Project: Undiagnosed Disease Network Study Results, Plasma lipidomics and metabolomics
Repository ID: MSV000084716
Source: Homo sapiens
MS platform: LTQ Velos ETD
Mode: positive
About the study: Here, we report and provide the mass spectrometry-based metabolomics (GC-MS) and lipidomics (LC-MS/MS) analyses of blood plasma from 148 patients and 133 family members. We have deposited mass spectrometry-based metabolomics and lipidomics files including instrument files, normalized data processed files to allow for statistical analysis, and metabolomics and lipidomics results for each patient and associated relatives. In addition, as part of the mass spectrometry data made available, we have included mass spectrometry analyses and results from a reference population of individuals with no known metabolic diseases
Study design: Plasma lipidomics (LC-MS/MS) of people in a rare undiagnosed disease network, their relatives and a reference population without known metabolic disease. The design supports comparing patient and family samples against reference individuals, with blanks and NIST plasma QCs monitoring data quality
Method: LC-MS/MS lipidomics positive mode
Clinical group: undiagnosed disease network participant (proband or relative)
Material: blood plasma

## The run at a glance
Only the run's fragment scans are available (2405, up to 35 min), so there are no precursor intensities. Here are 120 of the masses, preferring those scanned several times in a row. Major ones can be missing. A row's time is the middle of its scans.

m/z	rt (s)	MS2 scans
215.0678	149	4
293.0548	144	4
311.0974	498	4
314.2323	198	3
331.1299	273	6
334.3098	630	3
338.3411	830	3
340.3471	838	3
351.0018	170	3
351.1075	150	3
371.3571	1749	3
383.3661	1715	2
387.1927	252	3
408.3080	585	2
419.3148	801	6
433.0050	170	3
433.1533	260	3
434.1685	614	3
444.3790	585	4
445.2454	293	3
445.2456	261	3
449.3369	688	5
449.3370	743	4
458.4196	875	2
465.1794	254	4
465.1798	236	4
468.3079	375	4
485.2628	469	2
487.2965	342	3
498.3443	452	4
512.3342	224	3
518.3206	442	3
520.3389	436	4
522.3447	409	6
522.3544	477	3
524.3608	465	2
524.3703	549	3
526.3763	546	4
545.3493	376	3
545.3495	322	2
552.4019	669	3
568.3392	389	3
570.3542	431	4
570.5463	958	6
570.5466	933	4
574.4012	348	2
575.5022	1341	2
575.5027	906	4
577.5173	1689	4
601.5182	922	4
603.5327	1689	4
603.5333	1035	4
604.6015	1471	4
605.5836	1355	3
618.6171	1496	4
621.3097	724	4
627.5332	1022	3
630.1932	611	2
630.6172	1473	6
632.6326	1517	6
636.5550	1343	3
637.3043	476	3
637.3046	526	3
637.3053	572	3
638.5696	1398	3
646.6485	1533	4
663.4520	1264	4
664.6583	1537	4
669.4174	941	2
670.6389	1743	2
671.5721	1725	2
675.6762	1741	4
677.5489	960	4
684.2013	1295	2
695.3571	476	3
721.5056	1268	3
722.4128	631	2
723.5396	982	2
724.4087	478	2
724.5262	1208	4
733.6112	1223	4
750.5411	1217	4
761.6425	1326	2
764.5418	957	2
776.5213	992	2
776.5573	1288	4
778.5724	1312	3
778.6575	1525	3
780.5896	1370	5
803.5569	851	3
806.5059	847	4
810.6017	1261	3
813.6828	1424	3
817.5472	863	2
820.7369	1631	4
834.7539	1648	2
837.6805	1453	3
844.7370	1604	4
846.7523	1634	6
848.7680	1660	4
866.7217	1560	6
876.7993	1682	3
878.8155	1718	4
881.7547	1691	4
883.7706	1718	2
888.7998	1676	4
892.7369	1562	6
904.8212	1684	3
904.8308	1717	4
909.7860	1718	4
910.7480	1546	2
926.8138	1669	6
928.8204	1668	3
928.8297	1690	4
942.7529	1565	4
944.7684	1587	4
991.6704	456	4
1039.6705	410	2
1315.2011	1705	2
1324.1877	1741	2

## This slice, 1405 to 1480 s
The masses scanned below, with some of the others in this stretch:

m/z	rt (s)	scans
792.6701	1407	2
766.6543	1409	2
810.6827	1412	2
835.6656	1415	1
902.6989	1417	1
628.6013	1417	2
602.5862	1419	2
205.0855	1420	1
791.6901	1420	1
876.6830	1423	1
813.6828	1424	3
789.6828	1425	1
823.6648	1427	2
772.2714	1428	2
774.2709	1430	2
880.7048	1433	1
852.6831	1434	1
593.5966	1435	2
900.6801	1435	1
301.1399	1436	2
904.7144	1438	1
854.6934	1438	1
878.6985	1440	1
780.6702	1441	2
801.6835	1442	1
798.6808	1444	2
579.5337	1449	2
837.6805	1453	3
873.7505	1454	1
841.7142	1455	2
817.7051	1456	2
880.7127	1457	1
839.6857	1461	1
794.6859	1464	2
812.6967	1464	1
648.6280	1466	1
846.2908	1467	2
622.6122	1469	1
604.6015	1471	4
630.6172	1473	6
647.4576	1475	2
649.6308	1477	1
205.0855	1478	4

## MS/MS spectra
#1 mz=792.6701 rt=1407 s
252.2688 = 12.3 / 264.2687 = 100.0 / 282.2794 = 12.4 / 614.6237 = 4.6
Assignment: Likely the lipid HexCer 42:2;O2 (C48H91NO8, [M+H-H2O]+). Estimated probability 0.82.
Peaks: 252.2688: C17H34N+; 264.2687: C18H34N+; 282.2794: C18H36NO+; 614.6237: C42H80NO+

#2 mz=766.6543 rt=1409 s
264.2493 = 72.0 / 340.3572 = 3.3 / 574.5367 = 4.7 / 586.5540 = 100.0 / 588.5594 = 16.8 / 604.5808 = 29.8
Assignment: Likely formula C46H89NO8 ([M+H-H2O]+, ion C46H88NO7+). This scan alone may not settle the call. Estimated probability 0.92.
Peaks: 586.5540: C39H72NO2+; 604.5808: C43H74N+

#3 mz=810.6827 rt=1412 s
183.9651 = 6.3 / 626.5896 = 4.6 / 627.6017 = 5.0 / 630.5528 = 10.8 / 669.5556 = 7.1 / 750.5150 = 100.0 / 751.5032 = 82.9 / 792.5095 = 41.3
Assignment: Tentative composition C48H92NO8+. This scan alone may not settle the call. Some main peaks are unassigned, so the spectrum may be mixed.

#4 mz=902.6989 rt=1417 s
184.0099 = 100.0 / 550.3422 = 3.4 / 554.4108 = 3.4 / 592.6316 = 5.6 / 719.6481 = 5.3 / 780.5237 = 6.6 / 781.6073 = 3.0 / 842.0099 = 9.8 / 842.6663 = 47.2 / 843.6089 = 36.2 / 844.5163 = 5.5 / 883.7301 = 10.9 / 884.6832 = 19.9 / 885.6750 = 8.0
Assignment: Tentative composition C54H97NO7P+. This scan alone may not settle the call.

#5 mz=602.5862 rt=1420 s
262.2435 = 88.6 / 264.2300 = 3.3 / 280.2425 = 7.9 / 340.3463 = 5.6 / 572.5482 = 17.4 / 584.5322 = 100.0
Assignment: Composition C40H76NO2+; not identified further. This scan alone may not settle the call. Some main peaks are unassigned, so the spectrum may be mixed.

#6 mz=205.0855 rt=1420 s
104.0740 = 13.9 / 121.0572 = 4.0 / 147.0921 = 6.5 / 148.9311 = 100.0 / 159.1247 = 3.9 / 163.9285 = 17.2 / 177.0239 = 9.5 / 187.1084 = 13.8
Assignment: Tentative composition C12H13O3+. This scan alone may not settle the call. Some main peaks are unassigned, so the spectrum may be mixed.

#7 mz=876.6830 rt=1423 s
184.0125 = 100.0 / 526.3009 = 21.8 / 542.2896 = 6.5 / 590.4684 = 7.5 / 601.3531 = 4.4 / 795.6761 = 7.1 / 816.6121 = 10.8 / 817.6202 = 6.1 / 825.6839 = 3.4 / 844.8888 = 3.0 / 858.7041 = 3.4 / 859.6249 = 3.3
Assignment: Tentative composition C52H95NO7P+. This scan alone may not settle the call. Estimated probability 0.80.
Peaks: 590.4684: C36H65NO3P+

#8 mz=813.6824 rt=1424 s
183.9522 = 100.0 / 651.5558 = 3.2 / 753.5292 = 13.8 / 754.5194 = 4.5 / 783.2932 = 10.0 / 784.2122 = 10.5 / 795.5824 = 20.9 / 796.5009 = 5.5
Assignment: Tentative composition C47H94N2O6P+. This scan alone may not settle the call. Some main peaks are unassigned, so the spectrum may be mixed.

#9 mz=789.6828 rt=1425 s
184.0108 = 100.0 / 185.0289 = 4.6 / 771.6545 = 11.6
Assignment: Tentative composition C45H94N2O6P+. This scan alone may not settle the call.

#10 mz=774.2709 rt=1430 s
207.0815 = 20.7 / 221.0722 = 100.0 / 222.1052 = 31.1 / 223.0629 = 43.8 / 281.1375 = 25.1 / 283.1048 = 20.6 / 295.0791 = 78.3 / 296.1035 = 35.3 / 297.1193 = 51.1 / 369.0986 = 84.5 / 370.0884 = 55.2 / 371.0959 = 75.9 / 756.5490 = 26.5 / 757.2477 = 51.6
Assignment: Reads as siloxane background ion. This scan alone may not settle the call. Estimated probability 0.93.

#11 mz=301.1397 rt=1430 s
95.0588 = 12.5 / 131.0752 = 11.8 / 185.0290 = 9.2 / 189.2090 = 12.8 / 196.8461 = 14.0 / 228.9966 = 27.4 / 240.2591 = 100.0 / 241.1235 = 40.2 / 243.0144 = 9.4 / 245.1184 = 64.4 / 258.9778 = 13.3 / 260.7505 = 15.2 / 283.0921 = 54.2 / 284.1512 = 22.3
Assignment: Tentative composition C16H22NaO4+. Another ion of the same compound would help confirm this.

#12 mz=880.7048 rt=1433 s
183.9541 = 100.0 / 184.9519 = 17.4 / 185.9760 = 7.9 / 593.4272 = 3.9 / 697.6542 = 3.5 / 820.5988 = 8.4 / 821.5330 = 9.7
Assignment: Tentative composition C52H97NO7P+. What was isolated is the M+2 isotope of that ion.

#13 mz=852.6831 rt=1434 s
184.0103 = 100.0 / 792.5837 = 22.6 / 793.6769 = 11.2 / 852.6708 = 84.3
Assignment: Tentative composition C50H95NO7P+. This scan alone may not settle the call. Some main peaks are unassigned, so the spectrum may be mixed.

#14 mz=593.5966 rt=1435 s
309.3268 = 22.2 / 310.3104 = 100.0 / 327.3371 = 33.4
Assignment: Likely CCCCCCCCCCCCCCCCCC(=O)NCCNC(=O)CCCCCCCCCCCCCCCCC or a close isomer (C38H76N2O2, [M+H]+). Estimated probability 0.75.
Peaks: 309.3268: C20H41N2+; 310.3104: C20H40NO+; 327.3371: C20H43N2O+

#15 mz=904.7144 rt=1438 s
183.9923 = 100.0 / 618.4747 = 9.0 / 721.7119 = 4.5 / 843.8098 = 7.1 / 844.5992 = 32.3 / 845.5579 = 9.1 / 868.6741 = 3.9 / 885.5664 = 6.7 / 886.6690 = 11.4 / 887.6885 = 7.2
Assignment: Tentative composition C54H99NO7P+. This scan alone may not settle the call. Estimated probability 0.75.
Peaks: 183.9923: C7H5O4P+•; 887.6885: C54H96O7P+ (NH3 lost)

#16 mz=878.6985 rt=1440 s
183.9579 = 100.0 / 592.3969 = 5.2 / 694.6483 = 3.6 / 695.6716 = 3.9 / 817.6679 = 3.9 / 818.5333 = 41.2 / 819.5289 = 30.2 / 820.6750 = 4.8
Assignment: Tentative composition C52H97NO7P+. This scan alone may not settle the call. Some main peaks are unassigned, so the spectrum may be mixed.

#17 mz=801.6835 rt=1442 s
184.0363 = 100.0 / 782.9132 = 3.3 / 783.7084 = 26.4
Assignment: Tentative composition C46H94N2O6P+. Estimated probability 0.73.
Peaks: 184.0363: C4H11NO5P+

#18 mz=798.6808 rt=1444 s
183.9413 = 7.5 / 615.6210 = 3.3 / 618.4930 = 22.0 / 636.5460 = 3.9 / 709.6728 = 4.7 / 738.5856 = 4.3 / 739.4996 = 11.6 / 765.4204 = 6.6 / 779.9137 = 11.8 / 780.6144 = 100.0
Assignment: Composition C47H92NO8+; not identified further. This scan alone may not settle the call.

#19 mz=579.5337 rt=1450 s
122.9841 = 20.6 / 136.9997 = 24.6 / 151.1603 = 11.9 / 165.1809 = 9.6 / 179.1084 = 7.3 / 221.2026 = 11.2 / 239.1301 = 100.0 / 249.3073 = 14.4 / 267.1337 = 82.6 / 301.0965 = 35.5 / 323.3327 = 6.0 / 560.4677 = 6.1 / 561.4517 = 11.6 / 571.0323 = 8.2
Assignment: Composition C37H71O4+; not identified further. This scan alone may not settle the call.

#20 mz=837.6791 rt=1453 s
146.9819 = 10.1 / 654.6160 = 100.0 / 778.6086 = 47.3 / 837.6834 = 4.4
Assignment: Likely the lipid SM 42:1;O2 (C47H95N2O6P, [M+Na]+). Estimated probability 0.83.
Peaks: 146.9819: C2H5NaO4P+; 778.6086: C44H86NNaO6P+ (C3H9N lost); 837.6834: precursor

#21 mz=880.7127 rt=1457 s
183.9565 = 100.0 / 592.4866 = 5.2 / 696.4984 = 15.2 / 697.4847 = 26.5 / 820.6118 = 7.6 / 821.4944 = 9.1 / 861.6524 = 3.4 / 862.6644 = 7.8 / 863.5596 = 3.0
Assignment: Likely the lipid PC O-44:4 (C52H98NO7P, [M+H]+). This scan alone may not settle the call. Estimated probability 0.83.
Peaks: 592.4866: C36H67NO3P+; 696.4984: C39H71NO7P+

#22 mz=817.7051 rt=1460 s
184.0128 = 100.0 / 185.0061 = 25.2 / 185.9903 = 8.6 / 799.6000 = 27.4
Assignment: Tentative composition C47H96N2O6P+. What was isolated is the M+2 isotope of that ion. Estimated probability 0.59.

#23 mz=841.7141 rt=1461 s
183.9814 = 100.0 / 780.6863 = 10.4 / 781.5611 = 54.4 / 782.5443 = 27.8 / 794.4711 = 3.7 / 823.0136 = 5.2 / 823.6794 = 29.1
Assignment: Tentative composition C49H98N2O6P+. This scan alone may not settle the call. Some main peaks are unassigned, so the spectrum may be mixed.

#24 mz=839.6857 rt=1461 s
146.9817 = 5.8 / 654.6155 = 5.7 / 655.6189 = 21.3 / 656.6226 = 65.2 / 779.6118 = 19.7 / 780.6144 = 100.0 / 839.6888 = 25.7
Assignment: Tentative composition C47H95N2NaO6P+. What was isolated is the M+2 isotope of that ion. Estimated probability 0.66.

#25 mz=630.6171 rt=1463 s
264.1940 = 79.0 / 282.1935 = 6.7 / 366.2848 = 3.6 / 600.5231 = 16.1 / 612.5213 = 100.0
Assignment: Tentative composition C42H80NO2+. This scan alone may not settle the call. Some main peaks are unassigned, so the spectrum may be mixed.

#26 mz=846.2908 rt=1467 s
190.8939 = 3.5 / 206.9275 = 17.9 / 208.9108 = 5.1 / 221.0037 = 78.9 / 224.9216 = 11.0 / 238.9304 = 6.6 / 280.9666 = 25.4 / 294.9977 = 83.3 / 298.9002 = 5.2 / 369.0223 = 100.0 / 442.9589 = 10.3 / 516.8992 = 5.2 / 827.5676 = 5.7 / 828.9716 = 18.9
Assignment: Reads as siloxane background ion. This scan alone may not settle the call. Estimated probability 0.93.

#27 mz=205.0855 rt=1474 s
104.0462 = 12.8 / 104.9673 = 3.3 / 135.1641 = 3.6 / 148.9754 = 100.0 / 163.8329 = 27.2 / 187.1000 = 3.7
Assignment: Tentative composition C12H13O3+. This scan alone may not settle the call. Some main peaks are unassigned, so the spectrum may be mixed.

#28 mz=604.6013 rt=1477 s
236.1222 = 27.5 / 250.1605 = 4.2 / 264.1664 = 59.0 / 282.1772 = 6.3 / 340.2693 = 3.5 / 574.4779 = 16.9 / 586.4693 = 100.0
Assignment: Composition C40H78NO2+; not identified further. This scan alone may not settle the call. Some main peaks are unassigned, so the spectrum may be mixed.

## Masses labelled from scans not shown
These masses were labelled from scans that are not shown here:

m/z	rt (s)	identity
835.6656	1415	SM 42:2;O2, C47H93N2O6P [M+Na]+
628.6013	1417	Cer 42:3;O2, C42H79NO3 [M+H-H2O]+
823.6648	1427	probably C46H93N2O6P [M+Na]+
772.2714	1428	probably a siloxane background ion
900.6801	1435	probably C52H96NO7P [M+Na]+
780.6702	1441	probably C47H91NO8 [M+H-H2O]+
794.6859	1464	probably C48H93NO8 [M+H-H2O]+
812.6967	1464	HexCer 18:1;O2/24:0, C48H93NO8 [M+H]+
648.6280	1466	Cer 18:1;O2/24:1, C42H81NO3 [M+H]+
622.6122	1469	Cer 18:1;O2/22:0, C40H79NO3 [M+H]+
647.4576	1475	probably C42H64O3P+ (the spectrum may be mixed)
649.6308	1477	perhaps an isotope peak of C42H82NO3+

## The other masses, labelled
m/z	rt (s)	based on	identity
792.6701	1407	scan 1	likely HexCer 42:2;O2, C48H91NO8 [M+H-H2O]+
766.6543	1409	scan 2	probably C46H89NO8 [M+H-H2O]+
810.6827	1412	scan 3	tentatively C48H92NO8+ (the spectrum may be mixed)
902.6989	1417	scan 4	tentatively C54H97NO7P+
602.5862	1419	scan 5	probably C40H76NO2+ (the spectrum may be mixed)
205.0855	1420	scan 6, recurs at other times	tentatively C12H13O3+ (the spectrum may be mixed) (perhaps background, or a peak's tail)
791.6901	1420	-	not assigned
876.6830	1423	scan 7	tentatively C52H95NO7P+
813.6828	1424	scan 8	tentatively C47H94N2O6P+ (the spectrum may be mixed)
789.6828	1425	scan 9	tentatively C45H94N2O6P+
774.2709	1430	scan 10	probably a siloxane background ion
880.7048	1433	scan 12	perhaps an isotope peak of C52H97NO7P+
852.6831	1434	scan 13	tentatively C50H95NO7P+ (the spectrum may be mixed)
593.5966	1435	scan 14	likely CCCCCCCCCCCCCCCCCC(=O)NCCNC(=O)CCCCCCCCCCCCCCCCC or an isomer, C38H76N2O2 [M+H]+, usually a lab contaminant
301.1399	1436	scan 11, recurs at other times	tentatively C16H22NaO4+ (perhaps background, or a peak's tail)
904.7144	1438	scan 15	tentatively C54H99NO7P+
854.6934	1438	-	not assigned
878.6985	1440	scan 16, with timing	probably [M+H]+ of the molecule that gives 900.6801 (C52H96NO7P)
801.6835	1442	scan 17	tentatively C46H94N2O6P+
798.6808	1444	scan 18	probably C47H92NO8+
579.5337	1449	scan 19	probably C37H71O4+
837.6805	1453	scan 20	likely SM 42:1;O2, C47H95N2O6P [M+Na]+
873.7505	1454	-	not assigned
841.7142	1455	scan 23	tentatively C49H98N2O6P+ (the spectrum may be mixed)
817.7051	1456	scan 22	perhaps an isotope peak of C47H96N2O6P+
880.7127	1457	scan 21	likely PC O-44:4, C52H98NO7P [M+H]+
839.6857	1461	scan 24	perhaps an isotope peak of C47H95N2NaO6P+
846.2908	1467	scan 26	probably a siloxane background ion
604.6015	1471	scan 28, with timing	probably [M+H-H2O]+ of the molecule that gives 622.6122 (Cer 18:1;O2/22:0)
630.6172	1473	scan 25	tentatively C42H80NO2+ (the spectrum may be mixed)
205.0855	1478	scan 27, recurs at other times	tentatively C12H13O3+ (the spectrum may be mixed) (perhaps background, or a peak's tail)

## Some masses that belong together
- At 1435 s, 2 masses probably come from one molecule, C52H96NO7P: 900.6801 [M+Na]+ and 878.6985 [M+H]+.
- At 1469 s, 2 masses probably come from one molecule, Cer 18:1;O2/22:0 (C40H79NO3): 622.6122 [M+H]+ and 604.6015 [M+H-H2O]+.